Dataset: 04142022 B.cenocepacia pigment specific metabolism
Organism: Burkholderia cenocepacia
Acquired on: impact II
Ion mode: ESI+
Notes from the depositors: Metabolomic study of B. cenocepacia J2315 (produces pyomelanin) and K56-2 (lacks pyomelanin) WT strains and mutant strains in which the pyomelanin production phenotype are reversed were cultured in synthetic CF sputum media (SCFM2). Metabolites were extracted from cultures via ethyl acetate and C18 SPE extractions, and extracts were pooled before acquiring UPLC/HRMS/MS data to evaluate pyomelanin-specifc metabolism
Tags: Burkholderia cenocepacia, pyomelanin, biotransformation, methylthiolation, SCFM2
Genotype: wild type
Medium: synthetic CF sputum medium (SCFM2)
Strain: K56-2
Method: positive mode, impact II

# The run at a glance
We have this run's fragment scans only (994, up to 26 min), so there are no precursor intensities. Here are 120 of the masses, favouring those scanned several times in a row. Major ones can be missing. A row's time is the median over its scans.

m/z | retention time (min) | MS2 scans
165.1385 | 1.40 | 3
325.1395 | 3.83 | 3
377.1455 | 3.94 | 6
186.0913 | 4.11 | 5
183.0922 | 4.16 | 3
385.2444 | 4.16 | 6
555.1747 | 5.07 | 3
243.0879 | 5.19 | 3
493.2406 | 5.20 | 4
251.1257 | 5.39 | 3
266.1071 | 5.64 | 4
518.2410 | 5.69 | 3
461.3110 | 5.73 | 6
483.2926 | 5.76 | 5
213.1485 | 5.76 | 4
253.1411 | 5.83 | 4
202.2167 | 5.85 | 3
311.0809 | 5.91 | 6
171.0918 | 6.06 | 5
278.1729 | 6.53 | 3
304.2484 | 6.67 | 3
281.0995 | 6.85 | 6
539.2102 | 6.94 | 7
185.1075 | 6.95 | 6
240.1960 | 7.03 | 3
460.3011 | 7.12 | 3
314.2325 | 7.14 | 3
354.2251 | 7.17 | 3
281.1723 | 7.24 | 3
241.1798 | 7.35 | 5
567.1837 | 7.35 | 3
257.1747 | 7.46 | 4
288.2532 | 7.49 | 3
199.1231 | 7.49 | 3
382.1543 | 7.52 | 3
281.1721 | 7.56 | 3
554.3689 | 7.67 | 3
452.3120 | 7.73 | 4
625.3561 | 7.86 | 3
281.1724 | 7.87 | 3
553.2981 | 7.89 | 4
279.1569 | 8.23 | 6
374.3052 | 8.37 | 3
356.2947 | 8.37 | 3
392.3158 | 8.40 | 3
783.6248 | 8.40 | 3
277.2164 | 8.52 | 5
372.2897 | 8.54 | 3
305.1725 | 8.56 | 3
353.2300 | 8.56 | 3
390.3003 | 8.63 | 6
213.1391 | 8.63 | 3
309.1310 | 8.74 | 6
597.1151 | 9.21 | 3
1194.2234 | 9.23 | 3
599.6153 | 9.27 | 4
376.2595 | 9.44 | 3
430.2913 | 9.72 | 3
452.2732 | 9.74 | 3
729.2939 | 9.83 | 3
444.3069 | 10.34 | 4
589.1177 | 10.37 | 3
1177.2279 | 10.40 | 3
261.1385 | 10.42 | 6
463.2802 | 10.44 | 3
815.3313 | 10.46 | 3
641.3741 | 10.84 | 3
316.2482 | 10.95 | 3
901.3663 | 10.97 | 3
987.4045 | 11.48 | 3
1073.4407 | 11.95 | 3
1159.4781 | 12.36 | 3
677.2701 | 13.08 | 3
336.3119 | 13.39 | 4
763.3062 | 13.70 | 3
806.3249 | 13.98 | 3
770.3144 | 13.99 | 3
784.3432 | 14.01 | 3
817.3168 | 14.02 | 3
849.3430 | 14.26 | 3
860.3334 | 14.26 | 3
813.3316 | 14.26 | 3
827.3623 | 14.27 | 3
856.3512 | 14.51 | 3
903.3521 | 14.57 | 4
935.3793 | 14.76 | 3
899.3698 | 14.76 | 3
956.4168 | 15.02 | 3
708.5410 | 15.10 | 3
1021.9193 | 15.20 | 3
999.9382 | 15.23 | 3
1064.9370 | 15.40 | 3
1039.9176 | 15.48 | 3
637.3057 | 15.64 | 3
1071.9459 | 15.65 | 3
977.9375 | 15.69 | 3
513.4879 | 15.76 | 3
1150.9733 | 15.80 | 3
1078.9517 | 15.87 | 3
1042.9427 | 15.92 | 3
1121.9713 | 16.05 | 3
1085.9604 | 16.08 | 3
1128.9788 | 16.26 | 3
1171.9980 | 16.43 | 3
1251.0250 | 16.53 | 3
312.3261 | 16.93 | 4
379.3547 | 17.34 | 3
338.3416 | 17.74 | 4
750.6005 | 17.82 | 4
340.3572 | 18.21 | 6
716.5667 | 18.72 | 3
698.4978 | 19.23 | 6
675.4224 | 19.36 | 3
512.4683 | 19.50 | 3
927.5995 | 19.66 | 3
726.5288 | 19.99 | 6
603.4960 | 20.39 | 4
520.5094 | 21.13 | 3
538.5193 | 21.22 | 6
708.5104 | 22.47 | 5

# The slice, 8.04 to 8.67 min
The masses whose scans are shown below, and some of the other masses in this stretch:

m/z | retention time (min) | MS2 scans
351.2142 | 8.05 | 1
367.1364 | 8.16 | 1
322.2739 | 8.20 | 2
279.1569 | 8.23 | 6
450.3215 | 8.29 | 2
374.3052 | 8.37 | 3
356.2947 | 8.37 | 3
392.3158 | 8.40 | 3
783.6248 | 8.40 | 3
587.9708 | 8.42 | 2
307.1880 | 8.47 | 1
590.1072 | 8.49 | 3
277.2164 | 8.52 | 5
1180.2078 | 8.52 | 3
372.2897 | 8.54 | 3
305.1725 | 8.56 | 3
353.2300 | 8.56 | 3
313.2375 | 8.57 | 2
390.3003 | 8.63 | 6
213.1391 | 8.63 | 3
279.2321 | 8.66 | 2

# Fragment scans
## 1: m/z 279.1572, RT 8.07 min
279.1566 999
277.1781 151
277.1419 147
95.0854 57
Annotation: Tentative composition C14H24NaO4+. A better scan would help confirm this.

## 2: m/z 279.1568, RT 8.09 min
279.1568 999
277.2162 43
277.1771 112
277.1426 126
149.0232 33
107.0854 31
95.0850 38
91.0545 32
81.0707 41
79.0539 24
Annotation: Tentative composition C14H24NaO4+. A better scan would help confirm this.

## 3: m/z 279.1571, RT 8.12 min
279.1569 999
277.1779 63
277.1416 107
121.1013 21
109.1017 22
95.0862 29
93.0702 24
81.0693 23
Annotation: Tentative composition C14H24NaO4+. A better scan would help confirm this.

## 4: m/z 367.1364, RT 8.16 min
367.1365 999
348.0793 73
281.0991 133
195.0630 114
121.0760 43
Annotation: The ion is C16H24NaO8+. (p = 0.91).
Peak assignments: 195.0630 C8H12NaO4+ | 281.0991 C12H18NaO6+ loss of C4H6O2 | 367.1365 C16H24NaO8+ (precursor)

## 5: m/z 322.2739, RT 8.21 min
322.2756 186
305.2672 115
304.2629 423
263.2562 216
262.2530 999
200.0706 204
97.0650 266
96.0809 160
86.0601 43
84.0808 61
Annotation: The ion is C20H36NO2+. (p = 1.00).
Peak assignments: 84.0808 C5H10N+ | 86.0601 C4H8NO+ | 96.0809 C6H10N+ | 97.0650 C6H9O+ | 262.2530 C18H32N+ loss of C2H4O2 | 304.2629 C20H34NO+ loss of H2O | 322.2756 C20H36NO2+ (precursor)

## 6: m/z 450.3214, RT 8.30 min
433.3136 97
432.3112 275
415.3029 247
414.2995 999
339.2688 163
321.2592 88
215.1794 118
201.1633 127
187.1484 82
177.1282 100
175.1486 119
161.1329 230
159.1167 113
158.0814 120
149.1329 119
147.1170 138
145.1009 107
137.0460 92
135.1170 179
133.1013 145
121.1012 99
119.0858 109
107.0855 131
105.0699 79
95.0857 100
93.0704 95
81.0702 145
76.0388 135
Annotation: [M+H]+ of Glycoursodeoxycholic acid (C26H43NO5); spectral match. CC(CCC(=O)NCC(=O)O)C1CCC2C3C(O)CC4CC(O)CCC4(C)C3CCC12C The spectrum does not separate it from glycodeoxycholic acid (CC(CCC(=O)NCC(=O)O)C1CCC2C3CCC4CC(O)CCC4(C)C3CC(O)C12C). Compound class: Lipids and lipid-like molecules / Steroids and steroid derivatives.
Peak assignments: 76.0388 C2H6NO2+ | 81.0702 C6H9+ | 93.0704 C7H9+ | 95.0857 C7H11+ | 105.0699 C8H9+ | 107.0855 C8H11+ | 119.0858 C9H11+ | 121.1012 C9H13+ | 133.1013 C10H13+ | 135.1170 C10H15+ | 145.1009 C11H13+ | 147.1170 C11H15+ | 149.1329 C11H17+ | 158.0814 C7H12NO3+ | 159.1167 C12H15+ | 161.1329 C12H17+ | 175.1486 C13H19+ | 177.1282 C12H17O+ | 187.1484 C14H19+ | 201.1633 C15H21+ | 215.1794 C16H23+ | 339.2688 C24H35O+ | 414.2995 C26H40NO3+ loss of 2 H2O | 432.3112 C26H42NO4+ loss of H2O

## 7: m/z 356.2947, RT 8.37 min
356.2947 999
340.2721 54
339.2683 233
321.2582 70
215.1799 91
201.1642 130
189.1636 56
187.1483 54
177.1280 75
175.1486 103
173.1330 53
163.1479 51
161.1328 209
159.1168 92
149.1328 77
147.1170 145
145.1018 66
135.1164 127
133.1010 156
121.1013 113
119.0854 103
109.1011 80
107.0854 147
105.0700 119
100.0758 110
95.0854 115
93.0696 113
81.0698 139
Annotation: The ion is C24H38NO+. (p = 0.99). Likely class: Steroids and steroid derivatives.
Peak assignments: 81.0698 C6H9+ | 93.0696 C7H9+ | 95.0854 C7H11+ | 100.0758 C5H10NO+ | 105.0700 C8H9+ | 107.0854 C8H11+ | 109.1011 C8H13+ | 119.0854 C9H11+ | 121.1013 C9H13+ | 133.1010 C10H13+ | 135.1164 C10H15+ | 145.1018 C11H13+ | 147.1170 C11H15+ | 149.1328 C11H17+ | 159.1168 C12H15+ | 161.1328 C12H17+ | 163.1479 C12H19+ | 173.1330 C13H17+ | 175.1486 C13H19+ | 177.1280 C12H17O+ | 187.1483 C14H19+ | 189.1636 C14H21+ | 201.1642 C15H21+ | 215.1799 C16H23+ | 321.2582 C24H33+ loss of H2O + NH3 | 339.2683 C24H35O+ loss of NH3 | 356.2947 C24H38NO+ (precursor)

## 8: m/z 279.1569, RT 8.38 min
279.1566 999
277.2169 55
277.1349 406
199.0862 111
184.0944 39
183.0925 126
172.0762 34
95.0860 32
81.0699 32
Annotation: Tentative composition C14H24NaO4+. A better scan would help confirm this.

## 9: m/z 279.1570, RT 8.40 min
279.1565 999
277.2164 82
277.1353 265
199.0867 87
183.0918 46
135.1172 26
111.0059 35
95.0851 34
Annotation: Tentative composition C14H24NaO4+. A better scan would help confirm this.

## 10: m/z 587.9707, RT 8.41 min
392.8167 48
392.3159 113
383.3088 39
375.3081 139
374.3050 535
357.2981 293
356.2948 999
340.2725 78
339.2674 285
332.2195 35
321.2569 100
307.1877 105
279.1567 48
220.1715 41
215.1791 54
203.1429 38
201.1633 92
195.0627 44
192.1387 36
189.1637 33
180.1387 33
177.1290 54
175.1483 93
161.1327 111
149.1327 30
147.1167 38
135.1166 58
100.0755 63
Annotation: By mass alone: 161.1327 C12H17+, 135.1166 C10H15+, 100.0755 C5H10NO+. No formula scored well. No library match.

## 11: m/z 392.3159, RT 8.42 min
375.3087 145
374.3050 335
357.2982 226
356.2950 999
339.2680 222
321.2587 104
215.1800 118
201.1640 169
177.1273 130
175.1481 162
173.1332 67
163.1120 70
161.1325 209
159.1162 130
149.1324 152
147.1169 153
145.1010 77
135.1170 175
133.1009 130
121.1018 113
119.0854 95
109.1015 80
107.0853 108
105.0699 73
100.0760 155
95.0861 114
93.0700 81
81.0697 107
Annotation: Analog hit: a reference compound | CC(CCC(=O)OCCN)C1CCC2C3CC(O)C4CC(O)CCC4(C)C3CCC12C | [M+H]+ | delta -44.0262 | -C2H4O. So [M+H]+ of C24H41NO3. Treat the relationship as a lead only.
Peak assignments: 93.0700 C7H9+ | 95.0861 C7H11+ | 100.0760 C5H10NO+ | 105.0699 C8H9+ | 107.0853 C8H11+ | 119.0854 C9H11+ | 121.1018 C9H13+ | 133.1009 C10H13+ | 135.1170 C10H15+ | 147.1169 C11H15+ | 149.1324 C11H17+ | 159.1162 C12H15+ | 161.1325 C12H17+ | 163.1120 C11H15O+ | 173.1332 C13H17+ | 175.1481 C13H19+ | 177.1273 C12H17O+ | 201.1640 C15H21+ | 215.1800 C16H23+ | 321.2587 C24H33+ | 339.2680 C24H35O+ loss of 2 H2O + NH3 | 356.2950 C24H38NO+ loss of 2 H2O | 374.3050 C24H40NO2+ loss of H2O

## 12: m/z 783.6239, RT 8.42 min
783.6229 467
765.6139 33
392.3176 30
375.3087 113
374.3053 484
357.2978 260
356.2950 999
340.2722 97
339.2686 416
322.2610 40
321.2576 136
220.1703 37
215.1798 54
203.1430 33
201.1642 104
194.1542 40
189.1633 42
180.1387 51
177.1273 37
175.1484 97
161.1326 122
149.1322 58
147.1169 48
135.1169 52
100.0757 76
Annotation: Elutes with scan 11, and the two masses fit one molecule, C24H41NO3, as [M+H]+ there and [2M+H]+ here. So this ion is probably C48H83N2O6+.
Peak assignments: 100.0757 C5H10NO+ | 135.1169 C10H15+ | 147.1169 C11H15+ | 149.1322 C11H17+ | 161.1326 C12H17+ | 175.1484 C13H19+ | 180.1387 C11H18NO+ | 189.1633 C14H21+ | 201.1642 C15H21+ | 215.1798 C16H23+ | 321.2576 C24H33+ | 339.2686 C24H35O+ | 356.2950 C24H38NO+ | 374.3053 C24H40NO2+ | 783.6229 C48H83N2O6+ (precursor)

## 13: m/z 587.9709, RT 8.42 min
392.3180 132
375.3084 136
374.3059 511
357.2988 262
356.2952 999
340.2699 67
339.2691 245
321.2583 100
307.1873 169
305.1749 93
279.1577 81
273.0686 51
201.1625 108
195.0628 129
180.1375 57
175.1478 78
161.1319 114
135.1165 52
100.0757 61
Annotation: By mass alone: 135.1165 C10H15+, 100.0757 C5H10NO+. No formula scored well. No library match.

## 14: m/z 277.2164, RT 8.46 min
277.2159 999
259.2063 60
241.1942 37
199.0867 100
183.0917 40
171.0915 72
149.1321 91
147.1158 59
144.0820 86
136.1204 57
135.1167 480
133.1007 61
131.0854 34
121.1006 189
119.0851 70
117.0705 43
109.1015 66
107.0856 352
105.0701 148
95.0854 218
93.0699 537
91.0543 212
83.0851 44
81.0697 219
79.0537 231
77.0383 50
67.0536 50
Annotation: The ion is C18H29O2+. (p = 1.00). Likely class: Fatty Acyls.
Peak assignments: 67.0536 C5H7+ | 77.0383 C6H5+ | 79.0537 C6H7+ | 81.0697 C6H9+ | 83.0851 C6H11+ | 91.0543 C7H7+ | 93.0699 C7H9+ | 95.0854 C7H11+ | 105.0701 C8H9+ | 107.0856 C8H11+ | 109.1015 C8H13+ | 117.0705 C9H9+ | 119.0851 C9H11+ | 121.1006 C9H13+ | 131.0854 C10H11+ | 133.1007 C10H13+ | 135.1167 C10H15+ | 149.1321 C11H17+ | 241.1942 C18H25+ loss of 2 H2O | 259.2063 C18H27O+ loss of H2O | 277.2159 C18H29O2+ (precursor)

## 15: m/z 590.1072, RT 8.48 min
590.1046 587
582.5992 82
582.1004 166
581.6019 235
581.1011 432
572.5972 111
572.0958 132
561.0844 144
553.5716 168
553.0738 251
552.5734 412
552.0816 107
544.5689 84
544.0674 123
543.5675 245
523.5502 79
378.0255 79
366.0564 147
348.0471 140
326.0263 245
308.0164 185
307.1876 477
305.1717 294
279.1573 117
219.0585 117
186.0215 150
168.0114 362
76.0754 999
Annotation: Mass differences fit H2O to 572.0958. By mass alone: 76.0754 C3H10NO+. No formula scored well. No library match.

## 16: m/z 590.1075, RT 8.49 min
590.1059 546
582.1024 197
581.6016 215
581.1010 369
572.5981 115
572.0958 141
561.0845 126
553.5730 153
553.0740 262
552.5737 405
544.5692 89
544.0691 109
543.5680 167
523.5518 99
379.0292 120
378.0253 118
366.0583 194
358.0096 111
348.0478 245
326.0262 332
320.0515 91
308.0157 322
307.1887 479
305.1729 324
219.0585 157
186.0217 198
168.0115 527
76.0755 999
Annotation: Mass differences fit H2O to 572.0958. By mass alone: 76.0755 C3H10NO+. No formula scored well. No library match.

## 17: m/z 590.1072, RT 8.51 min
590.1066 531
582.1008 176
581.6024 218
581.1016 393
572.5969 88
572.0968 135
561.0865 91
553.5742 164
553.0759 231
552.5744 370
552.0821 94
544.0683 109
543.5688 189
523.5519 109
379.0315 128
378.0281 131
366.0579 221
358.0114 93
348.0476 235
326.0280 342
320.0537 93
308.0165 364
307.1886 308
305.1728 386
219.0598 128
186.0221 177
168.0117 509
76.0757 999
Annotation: Mass differences fit H2O to 572.0968. By mass alone: 76.0757 C3H10NO+. No formula scored well. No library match.

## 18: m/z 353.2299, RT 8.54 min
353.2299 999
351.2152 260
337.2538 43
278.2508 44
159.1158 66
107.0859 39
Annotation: Tentative composition C18H34NaO5+.

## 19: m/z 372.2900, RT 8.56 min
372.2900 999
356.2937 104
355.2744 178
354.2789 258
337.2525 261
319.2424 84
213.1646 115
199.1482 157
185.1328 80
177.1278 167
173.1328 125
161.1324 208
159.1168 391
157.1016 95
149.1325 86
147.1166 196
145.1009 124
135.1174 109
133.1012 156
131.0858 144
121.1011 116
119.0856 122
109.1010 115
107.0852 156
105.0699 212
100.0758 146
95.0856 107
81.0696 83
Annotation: Level 3: related to the [M+H-2H2O]+ ion of Muricholic acid, CC(CCC(=O)O)C1CCC2C3C(O)C(O)C4CC(O)CCC4(C)C3CCC12C, with +HN -O (-0.9840 Da). Ion formula C24H38NO2+. Likely change: O replaced by NH (such as acid to amide). The scaffold is a hypothesis.
Peak assignments: 81.0696 C6H9+ | 95.0856 C7H11+ | 100.0758 C5H10NO+ | 105.0699 C8H9+ | 107.0852 C8H11+ | 109.1010 C8H13+ | 119.0856 C9H11+ | 121.1011 C9H13+ | 131.0858 C10H11+ | 133.1012 C10H13+ | 135.1174 C10H15+ | 145.1009 C11H13+ | 147.1166 C11H15+ | 149.1325 C11H17+ | 157.1016 C12H13+ | 159.1168 C12H15+ | 161.1324 C12H17+ | 173.1328 C13H17+ | 177.1278 C12H17O+ | 185.1328 C14H17+ | 199.1482 C15H19+ | 213.1646 C16H21+ | 319.2424 C24H31+ loss of 2 H2O + NH3 | 337.2525 C24H33O+ loss of H2O + NH3 | 354.2789 C24H36NO+ loss of H2O | 372.2900 C24H38NO2+ (precursor)

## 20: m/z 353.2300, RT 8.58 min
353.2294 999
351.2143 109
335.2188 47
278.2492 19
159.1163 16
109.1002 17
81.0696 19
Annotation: Tentative composition C18H34NaO5+.

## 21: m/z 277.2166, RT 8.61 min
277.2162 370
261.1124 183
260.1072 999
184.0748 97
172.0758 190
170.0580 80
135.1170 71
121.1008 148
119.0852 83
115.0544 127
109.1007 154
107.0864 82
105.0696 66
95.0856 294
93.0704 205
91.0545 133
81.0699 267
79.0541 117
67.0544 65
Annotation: The ion is C18H29O2+. (p = 1.00).
Peak assignments: 67.0544 C5H7+ | 79.0541 C6H7+ | 81.0699 C6H9+ | 91.0545 C7H7+ | 93.0704 C7H9+ | 95.0856 C7H11+ | 105.0696 C8H9+ | 107.0864 C8H11+ | 109.1007 C8H13+ | 115.0544 C9H7+ | 119.0852 C9H11+ | 121.1008 C9H13+ | 135.1170 C10H15+ | 277.2162 C18H29O2+ (precursor)
Possible structures for C18H28O2 [M+H]+ (probability): Bolandiol, CC12CCC3C4CCC(O)C=C4CCC3C1CCC2O 0.11 | other 0.89

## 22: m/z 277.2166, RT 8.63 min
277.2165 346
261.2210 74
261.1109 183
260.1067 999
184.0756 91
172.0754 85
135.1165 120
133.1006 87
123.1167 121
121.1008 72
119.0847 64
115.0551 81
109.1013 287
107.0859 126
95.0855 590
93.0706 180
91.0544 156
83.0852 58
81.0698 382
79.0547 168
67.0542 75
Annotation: The ion is C18H29O2+. (p = 1.00).
Peak assignments: 67.0542 C5H7+ | 79.0547 C6H7+ | 81.0698 C6H9+ | 83.0852 C6H11+ | 91.0544 C7H7+ | 93.0706 C7H9+ | 95.0855 C7H11+ | 107.0859 C8H11+ | 109.1013 C8H13+ | 115.0551 C9H7+ | 119.0847 C9H11+ | 121.1008 C9H13+ | 123.1167 C9H15+ | 133.1006 C10H13+ | 135.1165 C10H15+ | 277.2165 C18H29O2+ (precursor)
Possible structures for C18H28O2 [M+H]+ (probability): Bolandiol, CC12CCC3C4CCC(O)C=C4CCC3C1CCC2O 0.11 | other 0.89

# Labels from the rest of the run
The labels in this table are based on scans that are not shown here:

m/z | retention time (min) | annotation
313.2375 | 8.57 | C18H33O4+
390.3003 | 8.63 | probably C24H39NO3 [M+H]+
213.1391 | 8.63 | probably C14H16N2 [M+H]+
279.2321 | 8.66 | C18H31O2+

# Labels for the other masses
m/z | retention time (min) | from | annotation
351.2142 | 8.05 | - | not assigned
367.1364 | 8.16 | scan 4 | C16H24NaO8+
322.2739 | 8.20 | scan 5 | C20H36NO2+
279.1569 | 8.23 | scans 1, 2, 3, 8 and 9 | tentatively C14H24NaO4+
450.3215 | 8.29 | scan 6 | putatively Glycoursodeoxycholic acid or an isomer, C26H43NO5 [M+H]+
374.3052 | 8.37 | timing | probably [M+H-H2O]+ of the molecule that gives 392.3158 (C24H41NO3)
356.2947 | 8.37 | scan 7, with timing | probably [M+H-2H2O]+ of the molecule that gives 392.3158 (C24H41NO3)
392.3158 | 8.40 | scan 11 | probably C24H41NO3 [M+H]+
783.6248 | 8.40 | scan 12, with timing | probably [2M+H]+ of the molecule that gives 392.3158 (C24H41NO3)
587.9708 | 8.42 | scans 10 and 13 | not assigned
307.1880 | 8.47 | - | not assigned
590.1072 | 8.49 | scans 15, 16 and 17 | not assigned
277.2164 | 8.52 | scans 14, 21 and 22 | C18H29O2+
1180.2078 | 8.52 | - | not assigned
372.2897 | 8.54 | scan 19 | C24H38NO2+
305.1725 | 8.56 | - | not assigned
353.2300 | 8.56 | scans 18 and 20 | tentatively C18H34NaO5+

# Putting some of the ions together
- At 8.40 min, 4 masses probably come from one molecule, C24H41NO3: 392.3158 [M+H]+, 374.3052 [M+H-H2O]+, 356.2947 [M+H-2H2O]+ and 783.6248 [2M+H]+.